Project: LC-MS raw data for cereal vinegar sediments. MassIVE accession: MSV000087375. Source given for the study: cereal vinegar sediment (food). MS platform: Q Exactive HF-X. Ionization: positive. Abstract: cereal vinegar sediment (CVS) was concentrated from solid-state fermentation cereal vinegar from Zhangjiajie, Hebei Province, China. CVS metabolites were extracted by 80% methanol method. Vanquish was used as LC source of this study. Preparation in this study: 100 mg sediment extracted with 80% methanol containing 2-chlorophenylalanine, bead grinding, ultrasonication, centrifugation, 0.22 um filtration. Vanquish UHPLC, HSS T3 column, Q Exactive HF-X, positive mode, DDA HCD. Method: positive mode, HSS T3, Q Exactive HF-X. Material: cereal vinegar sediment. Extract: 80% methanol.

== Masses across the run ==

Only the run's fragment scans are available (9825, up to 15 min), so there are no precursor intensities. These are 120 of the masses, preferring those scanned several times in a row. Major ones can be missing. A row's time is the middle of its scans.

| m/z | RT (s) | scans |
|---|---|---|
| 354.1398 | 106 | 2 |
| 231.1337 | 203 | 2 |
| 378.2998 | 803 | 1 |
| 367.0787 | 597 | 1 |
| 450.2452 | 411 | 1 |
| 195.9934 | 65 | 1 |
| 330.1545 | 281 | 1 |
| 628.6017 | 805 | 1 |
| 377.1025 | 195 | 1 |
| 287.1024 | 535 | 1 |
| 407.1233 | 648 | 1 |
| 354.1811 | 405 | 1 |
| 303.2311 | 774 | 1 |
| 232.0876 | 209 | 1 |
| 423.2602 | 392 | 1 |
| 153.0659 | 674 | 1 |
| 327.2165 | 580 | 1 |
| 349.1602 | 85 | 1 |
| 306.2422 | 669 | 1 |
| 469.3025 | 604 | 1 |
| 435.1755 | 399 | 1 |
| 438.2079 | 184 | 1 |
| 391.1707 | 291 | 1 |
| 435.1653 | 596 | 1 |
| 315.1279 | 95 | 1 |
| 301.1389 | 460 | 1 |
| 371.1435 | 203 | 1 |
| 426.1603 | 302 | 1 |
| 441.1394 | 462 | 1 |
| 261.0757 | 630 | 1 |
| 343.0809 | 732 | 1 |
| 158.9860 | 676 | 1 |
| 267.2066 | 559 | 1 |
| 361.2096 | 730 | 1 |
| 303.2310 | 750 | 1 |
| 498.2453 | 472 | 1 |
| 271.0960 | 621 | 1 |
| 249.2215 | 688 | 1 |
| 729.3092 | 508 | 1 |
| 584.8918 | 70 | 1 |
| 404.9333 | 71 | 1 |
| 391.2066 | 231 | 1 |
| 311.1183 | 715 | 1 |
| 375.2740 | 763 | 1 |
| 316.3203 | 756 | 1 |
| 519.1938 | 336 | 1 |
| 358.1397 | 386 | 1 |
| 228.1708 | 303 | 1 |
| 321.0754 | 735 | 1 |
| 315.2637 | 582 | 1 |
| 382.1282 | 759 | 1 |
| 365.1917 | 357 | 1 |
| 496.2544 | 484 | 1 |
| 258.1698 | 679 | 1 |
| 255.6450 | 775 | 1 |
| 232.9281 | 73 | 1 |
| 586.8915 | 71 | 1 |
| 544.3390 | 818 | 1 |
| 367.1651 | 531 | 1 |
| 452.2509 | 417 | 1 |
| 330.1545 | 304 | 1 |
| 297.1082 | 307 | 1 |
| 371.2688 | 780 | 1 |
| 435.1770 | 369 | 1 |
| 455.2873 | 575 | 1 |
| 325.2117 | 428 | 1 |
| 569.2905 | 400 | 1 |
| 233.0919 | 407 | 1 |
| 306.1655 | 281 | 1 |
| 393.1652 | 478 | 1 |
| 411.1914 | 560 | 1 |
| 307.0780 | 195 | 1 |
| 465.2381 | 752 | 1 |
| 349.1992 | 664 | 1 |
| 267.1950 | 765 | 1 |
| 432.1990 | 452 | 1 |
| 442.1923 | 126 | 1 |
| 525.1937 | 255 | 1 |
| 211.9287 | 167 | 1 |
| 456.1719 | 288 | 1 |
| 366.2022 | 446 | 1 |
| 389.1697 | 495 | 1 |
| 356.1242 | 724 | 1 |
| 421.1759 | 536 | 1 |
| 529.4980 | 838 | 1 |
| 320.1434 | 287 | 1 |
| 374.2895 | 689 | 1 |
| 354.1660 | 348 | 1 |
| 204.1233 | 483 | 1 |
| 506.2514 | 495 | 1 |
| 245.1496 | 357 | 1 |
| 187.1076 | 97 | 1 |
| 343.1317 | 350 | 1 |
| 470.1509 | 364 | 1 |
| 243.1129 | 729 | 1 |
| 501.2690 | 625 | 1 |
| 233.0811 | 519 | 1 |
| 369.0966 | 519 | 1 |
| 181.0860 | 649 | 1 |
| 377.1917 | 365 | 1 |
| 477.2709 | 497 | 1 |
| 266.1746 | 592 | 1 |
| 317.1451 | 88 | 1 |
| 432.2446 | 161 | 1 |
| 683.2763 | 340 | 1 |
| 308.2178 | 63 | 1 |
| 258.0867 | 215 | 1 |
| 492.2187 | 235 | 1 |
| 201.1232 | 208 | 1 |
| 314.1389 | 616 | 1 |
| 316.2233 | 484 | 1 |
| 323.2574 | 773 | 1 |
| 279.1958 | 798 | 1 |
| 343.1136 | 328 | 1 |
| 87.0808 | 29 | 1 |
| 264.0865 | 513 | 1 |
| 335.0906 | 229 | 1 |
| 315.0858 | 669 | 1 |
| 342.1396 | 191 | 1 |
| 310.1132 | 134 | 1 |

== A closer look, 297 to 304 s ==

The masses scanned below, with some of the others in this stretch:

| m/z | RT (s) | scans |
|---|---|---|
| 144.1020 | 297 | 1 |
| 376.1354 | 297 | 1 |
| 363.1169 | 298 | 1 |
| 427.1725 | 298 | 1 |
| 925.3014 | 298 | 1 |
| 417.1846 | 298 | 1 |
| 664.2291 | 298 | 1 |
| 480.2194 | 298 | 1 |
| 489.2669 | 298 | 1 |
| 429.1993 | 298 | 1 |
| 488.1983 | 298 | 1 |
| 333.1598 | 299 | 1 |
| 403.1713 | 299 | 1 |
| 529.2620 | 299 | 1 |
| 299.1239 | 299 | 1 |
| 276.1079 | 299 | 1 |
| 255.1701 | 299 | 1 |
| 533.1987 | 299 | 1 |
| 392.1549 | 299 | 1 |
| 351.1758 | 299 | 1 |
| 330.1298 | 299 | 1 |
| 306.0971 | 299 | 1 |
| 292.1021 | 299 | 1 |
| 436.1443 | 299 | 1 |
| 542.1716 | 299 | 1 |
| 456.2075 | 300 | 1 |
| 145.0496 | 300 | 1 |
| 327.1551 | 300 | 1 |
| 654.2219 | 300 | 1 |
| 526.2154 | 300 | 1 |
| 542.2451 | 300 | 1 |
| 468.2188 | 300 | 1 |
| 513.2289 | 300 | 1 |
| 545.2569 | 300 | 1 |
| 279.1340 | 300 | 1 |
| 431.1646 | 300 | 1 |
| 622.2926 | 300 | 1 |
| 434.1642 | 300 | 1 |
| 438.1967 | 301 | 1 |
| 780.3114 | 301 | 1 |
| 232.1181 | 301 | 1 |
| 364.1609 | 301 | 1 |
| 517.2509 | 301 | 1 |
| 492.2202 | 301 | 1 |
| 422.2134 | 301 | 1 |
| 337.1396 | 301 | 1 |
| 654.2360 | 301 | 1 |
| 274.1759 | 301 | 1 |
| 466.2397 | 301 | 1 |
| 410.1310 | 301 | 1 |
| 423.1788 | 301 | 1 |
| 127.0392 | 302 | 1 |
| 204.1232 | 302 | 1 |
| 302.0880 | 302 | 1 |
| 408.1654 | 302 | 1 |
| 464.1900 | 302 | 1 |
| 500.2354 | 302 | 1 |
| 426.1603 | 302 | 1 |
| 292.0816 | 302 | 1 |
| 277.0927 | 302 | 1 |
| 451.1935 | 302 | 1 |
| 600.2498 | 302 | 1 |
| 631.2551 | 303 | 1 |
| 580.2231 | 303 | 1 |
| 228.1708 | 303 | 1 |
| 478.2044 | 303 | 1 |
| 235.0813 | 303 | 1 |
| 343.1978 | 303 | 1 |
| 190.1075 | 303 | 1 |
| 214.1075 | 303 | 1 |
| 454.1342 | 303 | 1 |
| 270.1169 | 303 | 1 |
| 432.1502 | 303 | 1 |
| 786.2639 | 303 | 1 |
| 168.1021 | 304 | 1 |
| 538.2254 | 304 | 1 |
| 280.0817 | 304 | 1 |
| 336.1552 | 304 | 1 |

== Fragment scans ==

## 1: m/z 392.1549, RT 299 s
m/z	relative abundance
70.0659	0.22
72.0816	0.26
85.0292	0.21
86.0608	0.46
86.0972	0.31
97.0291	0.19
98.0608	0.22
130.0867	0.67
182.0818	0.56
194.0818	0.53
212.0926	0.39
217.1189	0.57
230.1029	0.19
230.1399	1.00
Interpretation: Ion formula probably C16H26NO10+. (p = 0.84).
Peak assignments: 70.0659 C4H8N+; 72.0816 C4H10N+; 85.0292 C4H5O2+; 86.0608 C4H8NO+; 86.0972 C5H12N+; 97.0291 C5H5O2+; 98.0608 C5H8NO+; 130.0867 C6H12NO2+; 182.0818 C9H12NO3+; 194.0818 C10H12NO3+; 212.0926 C10H14NO4+; 230.1029 C10H16NO5+; 230.1399 C11H20NO4+

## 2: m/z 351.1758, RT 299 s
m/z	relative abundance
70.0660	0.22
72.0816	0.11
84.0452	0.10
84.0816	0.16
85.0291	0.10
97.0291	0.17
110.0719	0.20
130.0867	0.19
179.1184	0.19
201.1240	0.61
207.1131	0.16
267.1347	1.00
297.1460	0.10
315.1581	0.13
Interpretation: C14H27N2O8+; most likely C14H26N2O8 as [M+H]+. No structure assigned. (p = 0.82).
Peak assignments: 70.0660 C4H8N+; 72.0816 C4H10N+; 84.0452 C4H6NO+; 84.0816 C5H10N+; 85.0291 C4H5O2+; 97.0291 C5H5O2+; 130.0867 C6H12NO2+; 179.1184 C10H15N2O+; 201.1240 C9H17N2O3+; 207.1131 C11H15N2O2+; 267.1347 C13H19N2O4+; 297.1460 C14H21N2O5+

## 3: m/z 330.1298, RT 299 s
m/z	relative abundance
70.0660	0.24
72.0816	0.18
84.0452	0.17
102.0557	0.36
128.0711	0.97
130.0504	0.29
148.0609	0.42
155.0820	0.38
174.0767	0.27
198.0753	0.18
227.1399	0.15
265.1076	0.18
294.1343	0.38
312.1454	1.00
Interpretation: Small ions: 155.0820 C7H11N2O2+, 130.0504 C5H8NO3+, 128.0711 C6H10NO2+, 102.0557 C4H8NO2+, 84.0452 C4H6NO+, 72.0816 C4H10N+, 70.0660 C4H8N+. Often a marker: 84.0452 (glutamate or glutamine fragment), 70.0660 (proline immonium); isomers are possible. Formula: undetermined. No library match.

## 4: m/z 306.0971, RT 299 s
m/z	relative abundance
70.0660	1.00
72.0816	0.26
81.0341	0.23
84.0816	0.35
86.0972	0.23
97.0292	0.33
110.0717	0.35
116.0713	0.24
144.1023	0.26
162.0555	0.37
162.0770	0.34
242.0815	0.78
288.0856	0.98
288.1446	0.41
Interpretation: Ion formula probably C15H16NO6+. (p = 0.61).
Peak assignments: 70.0660 C4H8N+; 72.0816 C4H10N+; 81.0341 C5H5O+; 84.0816 C5H10N+; 97.0292 C5H5O2+; 116.0713 C5H10NO2+; 162.0555 C9H8NO2+; 242.0815 C14H12NO3+

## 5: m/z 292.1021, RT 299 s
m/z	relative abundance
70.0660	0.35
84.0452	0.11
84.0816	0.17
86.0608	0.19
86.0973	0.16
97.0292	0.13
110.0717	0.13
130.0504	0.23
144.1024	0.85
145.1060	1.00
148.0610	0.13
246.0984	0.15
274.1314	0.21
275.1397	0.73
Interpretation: Ion formula probably C11H18NO8+. Another ion of the same compound would help confirm this. (p = 0.76).
Peak assignments: 70.0660 C4H8N+; 84.0452 C4H6NO+; 84.0816 C5H10N+; 86.0608 C4H8NO+; 86.0973 C5H12N+; 97.0292 C5H5O2+; 130.0504 C5H8NO3+; 144.1024 C7H14NO2+; 148.0610 C5H10NO4+; 246.0984 C10H16NO6+

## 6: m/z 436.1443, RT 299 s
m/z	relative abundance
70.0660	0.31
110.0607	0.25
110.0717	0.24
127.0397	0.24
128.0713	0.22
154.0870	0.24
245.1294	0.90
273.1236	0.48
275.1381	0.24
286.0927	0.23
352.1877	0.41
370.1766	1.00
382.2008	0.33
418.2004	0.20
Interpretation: Small ions: 154.0870 C8H12NO2+, 128.0713 C6H10NO2+, 127.0397 C6H7O3+, 110.0717 C5H8N3+, 110.0607 C6H8NO+, 70.0660 C4H8N+. Often a marker: 110.0717 (histidine immonium), 70.0660 (proline immonium); isomers are possible. Formula: undetermined. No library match.

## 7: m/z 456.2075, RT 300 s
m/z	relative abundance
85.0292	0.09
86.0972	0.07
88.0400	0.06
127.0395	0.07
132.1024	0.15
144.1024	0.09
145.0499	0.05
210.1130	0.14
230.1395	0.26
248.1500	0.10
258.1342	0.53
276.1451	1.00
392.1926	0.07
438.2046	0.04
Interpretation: C18H34NO12+; most likely C18H33NO12 as [M+H]+. No structure assigned. (p = 0.97).
Candidates for C18H33NO12 [M+H]+, with the chance of each: CC(C)CC(NCC1(O)OCC(O)C(OC2OC(CO)C(O)C(O)C2O)C1O)C(=O)O: 0.23; CC(C)CC(NCC1(O)OC(CO)C(OC2OC(CO)C(O)C(O)C2O)C1O)C(=O)O: 0.13; something else: 0.64
Peak assignments: 85.0292 C4H5O2+; 86.0972 C5H12N+; 88.0400 C3H6NO2+; 127.0395 C6H7O3+; 132.1024 C6H14NO2+; 144.1024 C7H14NO2+; 145.0499 C6H9O4+; 210.1130 C11H16NO3+; 230.1395 C11H20NO4+; 248.1500 C11H22NO5+; 258.1342 C12H20NO5+; 276.1451 C12H22NO6+; 392.1926 C17H30NO9+

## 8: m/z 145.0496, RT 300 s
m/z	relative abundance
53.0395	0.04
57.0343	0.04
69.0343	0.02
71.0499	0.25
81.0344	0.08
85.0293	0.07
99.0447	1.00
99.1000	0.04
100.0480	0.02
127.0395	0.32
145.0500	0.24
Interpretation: Ion formula C6H9O4+; adduct and structure open. (p = 1.00).
Peak assignments: 57.0343 C3H5O+; 71.0499 C4H7O+; 81.0344 C5H5O+; 85.0293 C4H5O2+; 99.0447 C5H7O2+; 127.0395 C6H7O3+; 145.0500 C6H9O4+ (precursor)

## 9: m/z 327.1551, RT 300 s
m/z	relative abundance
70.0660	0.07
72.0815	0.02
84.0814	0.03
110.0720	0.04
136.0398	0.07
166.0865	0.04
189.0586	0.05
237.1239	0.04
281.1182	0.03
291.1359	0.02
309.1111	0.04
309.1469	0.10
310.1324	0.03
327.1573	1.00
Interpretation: Ion formula probably C15H23N2O6+. Another ion of the same compound would help confirm this. (p = 0.70).
Peak assignments: 70.0660 C4H8N+; 72.0815 C4H10N+; 84.0814 C5H10N+; 136.0398 C7H6NO2+; 166.0865 C9H12NO2+; 237.1239 C12H17N2O3+; 291.1359 C15H19N2O4+; 309.1469 C15H21N2O5+; 327.1573 C15H23N2O6+ (precursor)

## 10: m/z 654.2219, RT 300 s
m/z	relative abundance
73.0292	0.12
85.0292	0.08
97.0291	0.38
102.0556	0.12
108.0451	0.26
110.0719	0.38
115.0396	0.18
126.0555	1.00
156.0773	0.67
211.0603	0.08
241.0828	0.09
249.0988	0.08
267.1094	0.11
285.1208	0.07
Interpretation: Small ions: 156.0773 C6H10N3O2+, 126.0555 C6H8NO2+, 115.0396 C5H7O3+, 110.0719 C5H8N3+, 108.0451 C6H6NO+, 102.0556 C4H8NO2+, 97.0291 C5H5O2+, 85.0292 C4H5O2+, 73.0292 C3H5O2+. Often a marker: 110.0719 (histidine immonium); isomers are possible. Formula: undetermined. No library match.

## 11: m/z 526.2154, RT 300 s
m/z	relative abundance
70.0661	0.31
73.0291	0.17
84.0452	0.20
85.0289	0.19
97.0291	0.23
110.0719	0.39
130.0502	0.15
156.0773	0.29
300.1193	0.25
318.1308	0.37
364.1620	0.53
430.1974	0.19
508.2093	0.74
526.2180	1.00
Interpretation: Small ions: 156.0773 C6H10N3O2+, 130.0502 C5H8NO3+, 110.0719 C5H8N3+, 97.0291 C5H5O2+, 85.0289 C4H5O2+, 84.0452 C4H6NO+, 73.0291 C3H5O2+, 70.0661 C4H8N+. Often a marker: 110.0719 (histidine immonium), 84.0452 (glutamate or glutamine fragment), 70.0661 (proline immonium); isomers are possible. Formula: undetermined. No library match.

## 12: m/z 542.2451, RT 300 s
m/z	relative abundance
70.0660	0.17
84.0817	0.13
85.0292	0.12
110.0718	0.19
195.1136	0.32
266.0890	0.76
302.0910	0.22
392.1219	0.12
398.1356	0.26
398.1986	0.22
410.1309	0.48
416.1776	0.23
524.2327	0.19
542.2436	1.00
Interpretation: Small ions: 110.0718 C5H8N3+, 85.0292 C4H5O2+, 84.0817 C5H10N+, 70.0660 C4H8N+. Often a marker: 110.0718 (histidine immonium), 84.0817 (lysine or pipecolate immonium), 70.0660 (proline immonium); isomers are possible. Formula: undetermined. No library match.

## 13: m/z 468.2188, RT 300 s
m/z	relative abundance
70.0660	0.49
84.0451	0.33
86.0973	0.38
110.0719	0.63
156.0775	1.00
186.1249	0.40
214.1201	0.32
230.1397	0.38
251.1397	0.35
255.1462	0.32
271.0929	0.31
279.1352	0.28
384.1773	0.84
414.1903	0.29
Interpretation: Precursor loses 3 H2O to 414.1903. Small ions: 156.0775 C6H10N3O2+, 110.0719 C5H8N3+, 86.0973 C5H12N+, 84.0451 C4H6NO+, 70.0660 C4H8N+. Often a marker: 110.0719 (histidine immonium), 86.0973 (leucine or isoleucine immonium), 84.0451 (glutamate or glutamine fragment); isomers are possible. Formula candidates: C18H34N3O11+, score 0.46. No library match.

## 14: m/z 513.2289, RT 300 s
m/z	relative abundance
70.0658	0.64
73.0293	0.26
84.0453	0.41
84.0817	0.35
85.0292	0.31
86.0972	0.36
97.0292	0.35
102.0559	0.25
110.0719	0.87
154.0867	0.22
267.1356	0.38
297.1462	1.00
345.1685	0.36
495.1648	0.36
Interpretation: Small ions: 154.0867 C8H12NO2+, 110.0719 C5H8N3+, 102.0559 C4H8NO2+, 97.0292 C5H5O2+, 86.0972 C5H12N+, 85.0292 C4H5O2+, 84.0817 C5H10N+, 84.0453 C4H6NO+, 73.0293 C3H5O2+, 70.0658 C4H8N+. Often a marker: 110.0719 (histidine immonium), 86.0972 (leucine or isoleucine immonium), 84.0817 (lysine or pipecolate immonium); isomers are possible. Formula: undetermined. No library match.

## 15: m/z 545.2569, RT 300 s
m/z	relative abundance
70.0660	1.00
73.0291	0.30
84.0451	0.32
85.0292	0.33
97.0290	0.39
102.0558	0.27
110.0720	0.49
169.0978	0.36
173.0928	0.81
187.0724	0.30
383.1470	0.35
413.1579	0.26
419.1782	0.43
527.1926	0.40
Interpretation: Small ions: 173.0928 C7H13N2O3+, 169.0978 C8H13N2O2+, 110.0720 C5H8N3+, 102.0558 C4H8NO2+, 97.0290 C5H5O2+, 85.0292 C4H5O2+, 84.0451 C4H6NO+, 73.0291 C3H5O2+, 70.0660 C4H8N+. Often a marker: 110.0720 (histidine immonium), 84.0451 (glutamate or glutamine fragment), 70.0660 (proline immonium); isomers are possible. Formula: undetermined. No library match.

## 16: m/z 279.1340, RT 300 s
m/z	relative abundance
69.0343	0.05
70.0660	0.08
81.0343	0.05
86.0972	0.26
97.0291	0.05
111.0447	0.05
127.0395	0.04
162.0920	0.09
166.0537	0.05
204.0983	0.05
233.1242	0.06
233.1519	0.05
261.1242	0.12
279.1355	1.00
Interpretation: Ion formula probably C14H19N2O4+. This scan alone may not settle the call. (p = 0.80).
Peak assignments: 69.0343 C4H5O+; 70.0660 C4H8N+; 81.0343 C5H5O+; 86.0972 C5H12N+; 97.0291 C5H5O2+; 111.0447 C6H7O2+; 127.0395 C6H7O3+; 162.0920 C10H12NO+; 166.0537 C11H6N2+•; 261.1242 C14H17N2O3+; 279.1355 C14H19N2O4+ (precursor)

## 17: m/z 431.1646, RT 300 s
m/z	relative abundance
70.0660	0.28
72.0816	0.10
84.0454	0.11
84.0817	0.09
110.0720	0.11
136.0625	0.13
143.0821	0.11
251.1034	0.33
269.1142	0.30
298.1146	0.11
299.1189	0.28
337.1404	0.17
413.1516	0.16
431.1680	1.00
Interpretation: Precursor loses C6H10O5 to 269.1142, C6H12O6 to 251.1034. Small ions: 143.0821 C6H11N2O2+, 136.0625 C5H6N5+, 110.0720 C5H8N3+, 84.0817 C5H10N+, 84.0454 C4H6NO+, 72.0816 C4H10N+, 70.0660 C4H8N+. Often a marker: 136.0625 (protonated adenine), 110.0720 (histidine immonium), 84.0817 (lysine or pipecolate immonium); isomers are possible. Formula: undetermined. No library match.

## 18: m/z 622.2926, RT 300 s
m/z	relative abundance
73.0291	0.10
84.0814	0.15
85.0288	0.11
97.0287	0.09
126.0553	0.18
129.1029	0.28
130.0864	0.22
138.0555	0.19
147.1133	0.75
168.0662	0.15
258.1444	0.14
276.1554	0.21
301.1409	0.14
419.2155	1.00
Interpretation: Tentatively CC(=O)NC1C(O)OC(CO)C(O)C1OC(C)C(=O)NC(C)C(=O)NC(CCC(=O)NC(CCCCN)C(=O)O)C(=O)O or a related isomer (C25H43N5O13, [M+H]+). (p = 0.52).
Candidates for C25H43N5O13 [M+H]+, with the chance of each: CC(=O)NC1C(O)OC(CO)C(O)C1OC(C)C(=O)NC(C)C(=O)NC(CCC(=O)NC(CCCCN)C(=O)O)C(=O)O: 0.16; something else: 0.84
Peak assignments: 73.0291 C3H5O2+; 84.0814 C5H10N+; 85.0288 C4H5O2+; 97.0287 C5H5O2+; 126.0553 C6H8NO2+; 129.1029 C6H13N2O+; 130.0864 C6H12NO2+; 138.0555 C7H8NO2+; 147.1133 C6H15N2O2+; 168.0662 C8H10NO3+; 301.1409 C13H21N2O6+; 419.2155 C17H31N4O8+

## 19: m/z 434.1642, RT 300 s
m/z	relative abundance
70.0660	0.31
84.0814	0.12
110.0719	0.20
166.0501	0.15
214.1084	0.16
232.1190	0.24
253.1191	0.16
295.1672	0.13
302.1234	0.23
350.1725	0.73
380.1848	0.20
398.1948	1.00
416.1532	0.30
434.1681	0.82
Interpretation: Ion formula probably C17H25N5NaO7+. Another ion of the same compound would help confirm this. (p = 0.65).
Peak assignments: 70.0660 C4H8N+; 84.0814 C5H10N+; 110.0719 C5H8N3+; 166.0501 C8H8NO3+; 214.1084 C10H16NO4+; 232.1190 C10H18NO5+; 253.1191 C12H17N2O4+; 295.1672 C15H23N2O4+; 302.1234 C12H17N5NaO3+; 350.1725 C17H24N3O5+; 434.1681 C17H25N5NaO7+ (precursor)

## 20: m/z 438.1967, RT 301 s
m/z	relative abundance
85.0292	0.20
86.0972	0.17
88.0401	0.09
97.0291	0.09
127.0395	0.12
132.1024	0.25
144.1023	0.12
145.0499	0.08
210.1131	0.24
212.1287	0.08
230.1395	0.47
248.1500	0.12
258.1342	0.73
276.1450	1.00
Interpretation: Elutes with scan 7, and the two masses fit one molecule, C18H33NO12, as [M+H]+ there and [M+H-H2O]+ here. That would make the ion C18H32NO11+.
Candidates for C18H33NO12 [M+H-H2O]+, with the chance of each: CC(C)CC(NCC1(O)OC(CO)C(OC2OC(CO)C(O)C(O)C2O)C1O)C(=O)O: 0.10; CC(C)CC(NCC1(O)OCC(O)C(OC2OC(CO)C(O)C(O)C2O)C1O)C(=O)O: 0.04; something else: 0.86
Peak assignments: 85.0292 C4H5O2+; 86.0972 C5H12N+; 88.0401 C3H6NO2+; 97.0291 C5H5O2+; 127.0395 C6H7O3+; 132.1024 C6H14NO2+; 144.1023 C7H14NO2+; 145.0499 C6H9O4+; 210.1131 C11H16NO3+; 212.1287 C11H18NO3+; 230.1395 C11H20NO4+; 248.1500 C11H22NO5+; 258.1342 C12H20NO5+; 276.1450 C12H22NO6+

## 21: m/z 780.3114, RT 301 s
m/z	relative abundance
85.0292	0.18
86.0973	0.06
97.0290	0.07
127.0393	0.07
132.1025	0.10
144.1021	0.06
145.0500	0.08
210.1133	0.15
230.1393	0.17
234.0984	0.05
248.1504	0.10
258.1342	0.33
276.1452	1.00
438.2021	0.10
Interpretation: C30H54NO22+; most likely C30H53NO22 as [M+H]+. No structure assigned. (p = 0.87).
Peak assignments: 85.0292 C4H5O2+; 86.0973 C5H12N+; 97.0290 C5H5O2+; 127.0393 C6H7O3+; 132.1025 C6H14NO2+; 144.1021 C7H14NO2+; 145.0500 C6H9O4+; 210.1133 C11H16NO3+; 230.1393 C11H20NO4+; 234.0984 C9H16NO6+; 248.1504 C11H22NO5+; 258.1342 C12H20NO5+; 276.1452 C12H22NO6+

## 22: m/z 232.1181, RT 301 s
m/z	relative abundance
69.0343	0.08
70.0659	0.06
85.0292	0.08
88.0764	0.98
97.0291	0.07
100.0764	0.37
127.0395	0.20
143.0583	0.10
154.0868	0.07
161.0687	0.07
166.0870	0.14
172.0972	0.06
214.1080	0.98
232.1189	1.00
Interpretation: Ion formula C10H18NO5+; adduct and structure open. (p = 1.00).
Peak assignments: 69.0343 C4H5O+; 70.0659 C4H8N+; 85.0292 C4H5O2+; 88.0764 C4H10NO+; 97.0291 C5H5O2+; 100.0764 C5H10NO+; 127.0395 C6H7O3+; 154.0868 C8H12NO2+; 166.0870 C9H12NO2+; 172.0972 C8H14NO3+; 214.1080 C10H16NO4+; 232.1189 C10H18NO5+ (precursor)

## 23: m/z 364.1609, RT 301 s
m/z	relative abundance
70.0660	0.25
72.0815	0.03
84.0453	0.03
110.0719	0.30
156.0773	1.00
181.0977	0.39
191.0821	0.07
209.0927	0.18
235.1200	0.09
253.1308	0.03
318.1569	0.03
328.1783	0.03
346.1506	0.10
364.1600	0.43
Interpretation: C16H22N5O5+; most likely C16H21N5O5 as [M+H]+. No structure assigned. (p = 0.87).
Candidates, with the chance of each: O=C1CCC(C(=O)N2CCCC2C(=O)NC(Cc2cnc[nH]2)C(=O)O)N1 as [M+H]+ (in silico): 0.17; NC(CCC(=O)O)C(=O)N1CCCC1C(=O)NC(Cc1cnc[nH]1)C(=O)O as [M+H-H2O]+: 0.08; O=C1CCC(C(=O)NC(CC2C=NC=N2)C(=O)N2CCCC2C(=O)O)N1 as [M+H]+: 0.03; something else: 0.72
Peak assignments: 70.0660 C4H8N+; 110.0719 C5H8N3+; 156.0773 C6H10N3O2+; 181.0977 C9H13N2O2+; 191.0821 C10H11N2O2+; 209.0927 C10H13N2O3+; 235.1200 C11H15N4O2+; 364.1600 C16H22N5O5+ (precursor)

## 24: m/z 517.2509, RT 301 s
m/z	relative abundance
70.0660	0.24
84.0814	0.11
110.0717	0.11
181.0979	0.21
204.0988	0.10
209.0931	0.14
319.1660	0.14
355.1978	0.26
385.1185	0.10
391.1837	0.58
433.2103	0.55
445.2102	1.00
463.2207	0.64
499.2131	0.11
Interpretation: Precursor loses 3 H2O to 463.2207. Small ions: 110.0717 C5H8N3+, 84.0814 C5H10N+, 70.0660 C4H8N+. Often a marker: 70.0660 (proline immonium); isomers are possible. Formula candidates: C22H37N4O10+, score 0.12. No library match.

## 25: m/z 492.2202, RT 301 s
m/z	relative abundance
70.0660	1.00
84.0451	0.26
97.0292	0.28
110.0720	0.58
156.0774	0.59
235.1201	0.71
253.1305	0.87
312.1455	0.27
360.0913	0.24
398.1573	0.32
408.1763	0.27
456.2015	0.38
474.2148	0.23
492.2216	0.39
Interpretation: Ion formula probably C21H30N7O7+. (p = 0.56).
Peak assignments: 70.0660 C4H8N+; 84.0451 C4H6NO+; 97.0292 C5H5O2+; 110.0720 C5H8N3+; 156.0774 C6H10N3O2+; 235.1201 C11H15N4O2+; 253.1305 C11H17N4O3+; 312.1455 C15H22NO6+; 398.1573 C18H20N7O4+; 408.1763 C17H24N6O6+•; 456.2015 C21H26N7O5+; 492.2216 C21H30N7O7+ (precursor)

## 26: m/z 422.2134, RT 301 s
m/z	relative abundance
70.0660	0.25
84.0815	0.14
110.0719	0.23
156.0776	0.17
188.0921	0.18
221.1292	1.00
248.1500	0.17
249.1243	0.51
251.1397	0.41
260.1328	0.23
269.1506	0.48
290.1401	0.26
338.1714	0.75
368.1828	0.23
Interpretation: Precursor loses 3 H2O to 368.1828. Small ions: 156.0776 C6H10N3O2+, 110.0719 C5H8N3+, 84.0815 C5H10N+, 70.0660 C4H8N+. Often a marker: 110.0719 (histidine immonium), 70.0660 (proline immonium); isomers are possible. Formula: undetermined. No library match.

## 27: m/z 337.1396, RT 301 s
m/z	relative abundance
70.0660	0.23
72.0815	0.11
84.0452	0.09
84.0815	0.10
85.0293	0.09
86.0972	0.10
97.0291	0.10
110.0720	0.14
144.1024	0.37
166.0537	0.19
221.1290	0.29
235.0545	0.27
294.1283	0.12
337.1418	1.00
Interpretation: Ion formula probably C16H21N2O6+. Another ion of the same compound would help confirm this. (p = 0.73).
Peak assignments: 70.0660 C4H8N+; 72.0815 C4H10N+; 84.0452 C4H6NO+; 84.0815 C5H10N+; 85.0293 C4H5O2+; 86.0972 C5H12N+; 97.0291 C5H5O2+; 144.1024 C7H14NO2+; 166.0537 C11H6N2+•; 221.1290 C12H17N2O2+; 337.1418 C16H21N2O6+ (precursor)

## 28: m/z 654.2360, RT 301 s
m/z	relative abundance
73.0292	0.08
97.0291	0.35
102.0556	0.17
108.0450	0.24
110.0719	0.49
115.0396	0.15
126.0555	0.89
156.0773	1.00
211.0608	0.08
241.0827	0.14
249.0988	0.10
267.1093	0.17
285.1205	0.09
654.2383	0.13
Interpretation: Small ions: 156.0773 C6H10N3O2+, 126.0555 C6H8NO2+, 115.0396 C5H7O3+, 110.0719 C5H8N3+, 108.0450 C6H6NO+, 102.0556 C4H8NO2+, 97.0291 C5H5O2+, 73.0292 C3H5O2+. Often a marker: 110.0719 (histidine immonium); isomers are possible. Formula candidates: C26H36N7O13+, score 0.17. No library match.

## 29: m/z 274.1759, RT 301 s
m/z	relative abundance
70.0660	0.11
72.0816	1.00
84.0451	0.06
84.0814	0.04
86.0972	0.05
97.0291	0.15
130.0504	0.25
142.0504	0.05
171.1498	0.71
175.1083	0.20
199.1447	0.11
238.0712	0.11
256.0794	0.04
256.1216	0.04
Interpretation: Tentatively Val-Val-Gly, CC(C)C(N)C(=O)NC(C(=O)NCC(=O)O)C(C)C or a related isomer (C12H23N3O4, [M+H]+). (p = 0.54).
Peak assignments: 70.0660 C4H8N+; 72.0816 C4H10N+; 84.0451 C4H6NO+; 86.0972 C5H12N+; 97.0291 C5H5O2+; 130.0504 C5H8NO3+; 142.0504 C6H8NO3+; 171.1498 C9H19N2O+; 175.1083 C7H15N2O3+; 199.1447 C10H19N2O2+

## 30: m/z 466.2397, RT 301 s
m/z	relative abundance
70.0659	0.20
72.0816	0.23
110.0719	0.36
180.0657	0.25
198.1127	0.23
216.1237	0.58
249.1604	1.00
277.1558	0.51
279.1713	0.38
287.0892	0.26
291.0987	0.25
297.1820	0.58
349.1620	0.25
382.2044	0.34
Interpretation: Small ions: 110.0719 C5H8N3+, 72.0816 C4H10N+, 70.0659 C4H8N+. Often a marker: 110.0719 (histidine immonium), 70.0659 (proline immonium); isomers are possible. Formula: undetermined. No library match.

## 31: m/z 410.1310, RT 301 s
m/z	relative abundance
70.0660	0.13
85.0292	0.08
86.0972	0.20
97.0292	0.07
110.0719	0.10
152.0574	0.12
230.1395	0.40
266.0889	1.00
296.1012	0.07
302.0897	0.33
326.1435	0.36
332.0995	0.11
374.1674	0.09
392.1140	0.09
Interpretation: Small ions: 110.0719 C5H8N3+, 97.0292 C5H5O2+, 86.0972 C5H12N+, 85.0292 C4H5O2+, 70.0660 C4H8N+. Often a marker: 86.0972 (leucine or isoleucine immonium); isomers are possible. Formula: undetermined. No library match.

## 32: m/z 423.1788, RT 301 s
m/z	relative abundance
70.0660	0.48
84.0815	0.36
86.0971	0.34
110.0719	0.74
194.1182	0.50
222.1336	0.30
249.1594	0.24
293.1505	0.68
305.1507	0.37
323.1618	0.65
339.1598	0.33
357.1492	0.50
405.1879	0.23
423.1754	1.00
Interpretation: Small ions: 110.0719 C5H8N3+, 86.0971 C5H12N+, 84.0815 C5H10N+, 70.0660 C4H8N+. Often a marker: 110.0719 (histidine immonium), 86.0971 (leucine or isoleucine immonium), 84.0815 (lysine or pipecolate immonium); isomers are possible. Formula: undetermined. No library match.

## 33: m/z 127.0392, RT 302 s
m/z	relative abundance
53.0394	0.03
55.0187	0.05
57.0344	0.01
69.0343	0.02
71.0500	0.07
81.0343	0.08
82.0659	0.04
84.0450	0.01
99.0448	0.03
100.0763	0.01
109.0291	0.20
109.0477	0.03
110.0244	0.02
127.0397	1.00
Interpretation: Ion formula C6H7O3+; adduct and structure open. (p = 1.00).
Peak assignments: 53.0394 C4H5+; 55.0187 C3H3O+; 57.0344 C3H5O+; 69.0343 C4H5O+; 71.0500 C4H7O+; 81.0343 C5H5O+; 99.0448 C5H7O2+; 109.0291 C6H5O2+; 127.0397 C6H7O3+ (precursor)

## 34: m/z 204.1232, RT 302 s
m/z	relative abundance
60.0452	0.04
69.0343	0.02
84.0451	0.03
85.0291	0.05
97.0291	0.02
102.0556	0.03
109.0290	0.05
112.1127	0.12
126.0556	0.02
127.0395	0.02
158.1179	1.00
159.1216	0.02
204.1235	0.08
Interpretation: Ion formula C9H18NO4+; adduct and structure open. (p = 1.00). Likely class: Carboxylic acids and derivatives.
Peak assignments: 85.0291 C4H5O2+; 109.0290 C6H5O2+; 112.1127 C7H14N+; 158.1179 C8H16NO2+; 204.1235 C9H18NO4+ (precursor)

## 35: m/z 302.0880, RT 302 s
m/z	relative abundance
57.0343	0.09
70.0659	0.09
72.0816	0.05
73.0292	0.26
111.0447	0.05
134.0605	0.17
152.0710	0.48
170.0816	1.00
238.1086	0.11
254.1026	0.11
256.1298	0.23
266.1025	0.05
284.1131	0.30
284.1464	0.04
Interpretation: Small ions: 152.0710 C8H10NO2+, 73.0292 C3H5O2+, 72.0816 C4H10N+, 70.0659 C4H8N+, 57.0343 C3H5O+. Formula: undetermined. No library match.

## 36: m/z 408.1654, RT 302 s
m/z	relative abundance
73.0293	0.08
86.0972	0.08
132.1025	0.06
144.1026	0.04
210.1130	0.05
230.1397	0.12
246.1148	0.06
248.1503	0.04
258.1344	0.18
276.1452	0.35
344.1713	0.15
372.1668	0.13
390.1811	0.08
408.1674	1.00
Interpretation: Ion formula probably C20H26NO8+. (p = 0.56).
Peak assignments: 73.0293 C3H5O2+; 86.0972 C5H12N+; 132.1025 C6H14NO2+; 144.1026 C7H14NO2+; 210.1130 C11H16NO3+; 230.1397 C11H20NO4+; 258.1344 C12H20NO5+; 276.1452 C12H22NO6+; 408.1674 C20H26NO8+ (precursor)

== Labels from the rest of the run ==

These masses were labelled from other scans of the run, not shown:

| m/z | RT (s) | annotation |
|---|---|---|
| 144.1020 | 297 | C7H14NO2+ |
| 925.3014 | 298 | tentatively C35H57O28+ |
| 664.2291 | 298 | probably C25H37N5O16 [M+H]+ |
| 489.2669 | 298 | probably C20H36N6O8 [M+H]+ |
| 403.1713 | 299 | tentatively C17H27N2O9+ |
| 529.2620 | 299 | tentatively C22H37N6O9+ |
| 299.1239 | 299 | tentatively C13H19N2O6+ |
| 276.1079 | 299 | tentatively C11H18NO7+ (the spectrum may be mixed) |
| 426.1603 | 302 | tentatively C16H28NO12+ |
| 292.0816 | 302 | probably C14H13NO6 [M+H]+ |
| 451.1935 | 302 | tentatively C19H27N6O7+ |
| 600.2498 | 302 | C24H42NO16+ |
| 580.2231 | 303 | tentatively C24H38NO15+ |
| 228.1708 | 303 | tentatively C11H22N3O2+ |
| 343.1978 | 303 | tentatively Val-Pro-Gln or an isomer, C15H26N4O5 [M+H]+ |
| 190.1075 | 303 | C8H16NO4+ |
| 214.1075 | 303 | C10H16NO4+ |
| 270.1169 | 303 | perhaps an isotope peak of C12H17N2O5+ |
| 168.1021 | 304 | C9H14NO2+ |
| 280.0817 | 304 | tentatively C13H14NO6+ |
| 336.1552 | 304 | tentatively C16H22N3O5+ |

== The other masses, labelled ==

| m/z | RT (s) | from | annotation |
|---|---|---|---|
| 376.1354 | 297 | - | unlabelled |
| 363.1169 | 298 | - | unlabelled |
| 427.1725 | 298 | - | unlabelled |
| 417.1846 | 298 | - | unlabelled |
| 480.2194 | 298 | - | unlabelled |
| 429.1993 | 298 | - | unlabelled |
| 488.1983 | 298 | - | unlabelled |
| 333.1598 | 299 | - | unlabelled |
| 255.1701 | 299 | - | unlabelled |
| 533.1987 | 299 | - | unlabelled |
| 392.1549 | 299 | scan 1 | tentatively C16H26NO10+ |
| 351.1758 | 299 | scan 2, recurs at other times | probably C14H26N2O8 [M+H]+ (perhaps background, or a peak's tail) |
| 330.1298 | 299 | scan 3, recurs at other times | unlabelled (perhaps background, or a peak's tail) |
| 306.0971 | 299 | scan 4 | tentatively C15H16NO6+ |
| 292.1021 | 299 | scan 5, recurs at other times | tentatively C11H18NO8+ (perhaps background, or a peak's tail) |
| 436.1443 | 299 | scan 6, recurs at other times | unlabelled (perhaps background, or a peak's tail) |
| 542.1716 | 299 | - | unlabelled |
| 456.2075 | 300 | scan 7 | probably C18H33NO12 [M+H]+ |
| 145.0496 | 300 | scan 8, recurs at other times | C6H9O4+ (perhaps background, or a peak's tail) |
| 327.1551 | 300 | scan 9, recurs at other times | tentatively C15H23N2O6+ (perhaps background, or a peak's tail) |
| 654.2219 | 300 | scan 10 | unlabelled |
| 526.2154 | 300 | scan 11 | unlabelled |
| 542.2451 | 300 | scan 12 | unlabelled |
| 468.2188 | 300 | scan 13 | unlabelled |
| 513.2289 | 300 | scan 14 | unlabelled |
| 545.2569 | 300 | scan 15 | unlabelled |
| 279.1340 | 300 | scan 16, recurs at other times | tentatively C14H19N2O4+ (perhaps background, or a peak's tail) |
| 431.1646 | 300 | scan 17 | unlabelled |
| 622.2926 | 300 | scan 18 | tentatively CC(=O)NC1C(O)OC(CO)C(O)C1OC(C)C(=O)NC(C)C(=O)NC(CCC(=O)NC(CCCCN)C(=O)O)C(=O)O or an isomer, C25H43N5O13 [M+H]+ |
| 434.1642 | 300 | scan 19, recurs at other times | tentatively C17H25N5NaO7+ (perhaps background, or a peak's tail) |
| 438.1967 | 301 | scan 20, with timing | probably [M+H-H2O]+ of the molecule that gives 456.2075 (C18H33NO12) |
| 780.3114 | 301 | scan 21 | probably C30H53NO22 [M+H]+ |
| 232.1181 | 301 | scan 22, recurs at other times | C10H18NO5+ (perhaps background, or a peak's tail) |
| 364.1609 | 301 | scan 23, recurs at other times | probably C16H21N5O5 [M+H]+ (perhaps background, or a peak's tail) |
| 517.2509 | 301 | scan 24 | unlabelled |
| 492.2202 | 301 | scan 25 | tentatively C21H30N7O7+ |
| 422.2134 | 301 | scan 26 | unlabelled |
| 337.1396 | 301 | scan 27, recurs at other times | tentatively C16H21N2O6+ (perhaps background, or a peak's tail) |
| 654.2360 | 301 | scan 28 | unlabelled |
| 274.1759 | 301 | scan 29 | tentatively Val-Val-Gly or an isomer, C12H23N3O4 [M+H]+ |
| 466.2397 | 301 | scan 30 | unlabelled |
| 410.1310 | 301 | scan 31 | unlabelled |
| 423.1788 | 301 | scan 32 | unlabelled |
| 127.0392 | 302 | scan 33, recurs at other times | C6H7O3+ (perhaps background, or a peak's tail) |
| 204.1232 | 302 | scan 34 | C9H18NO4+ |
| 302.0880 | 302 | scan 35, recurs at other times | unlabelled (perhaps background, or a peak's tail) |
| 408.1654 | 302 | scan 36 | tentatively C20H26NO8+ |
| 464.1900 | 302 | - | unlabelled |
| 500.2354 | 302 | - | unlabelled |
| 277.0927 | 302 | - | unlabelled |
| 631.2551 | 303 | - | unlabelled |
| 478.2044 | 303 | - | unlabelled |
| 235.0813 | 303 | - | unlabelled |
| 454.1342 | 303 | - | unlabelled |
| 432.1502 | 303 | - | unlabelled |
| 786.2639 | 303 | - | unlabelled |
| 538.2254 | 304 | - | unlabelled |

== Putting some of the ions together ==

- At 300 s, 2 masses probably come from one molecule, C18H33NO12: 456.2075 [M+H]+ and 438.1967 [M+H-H2O]+.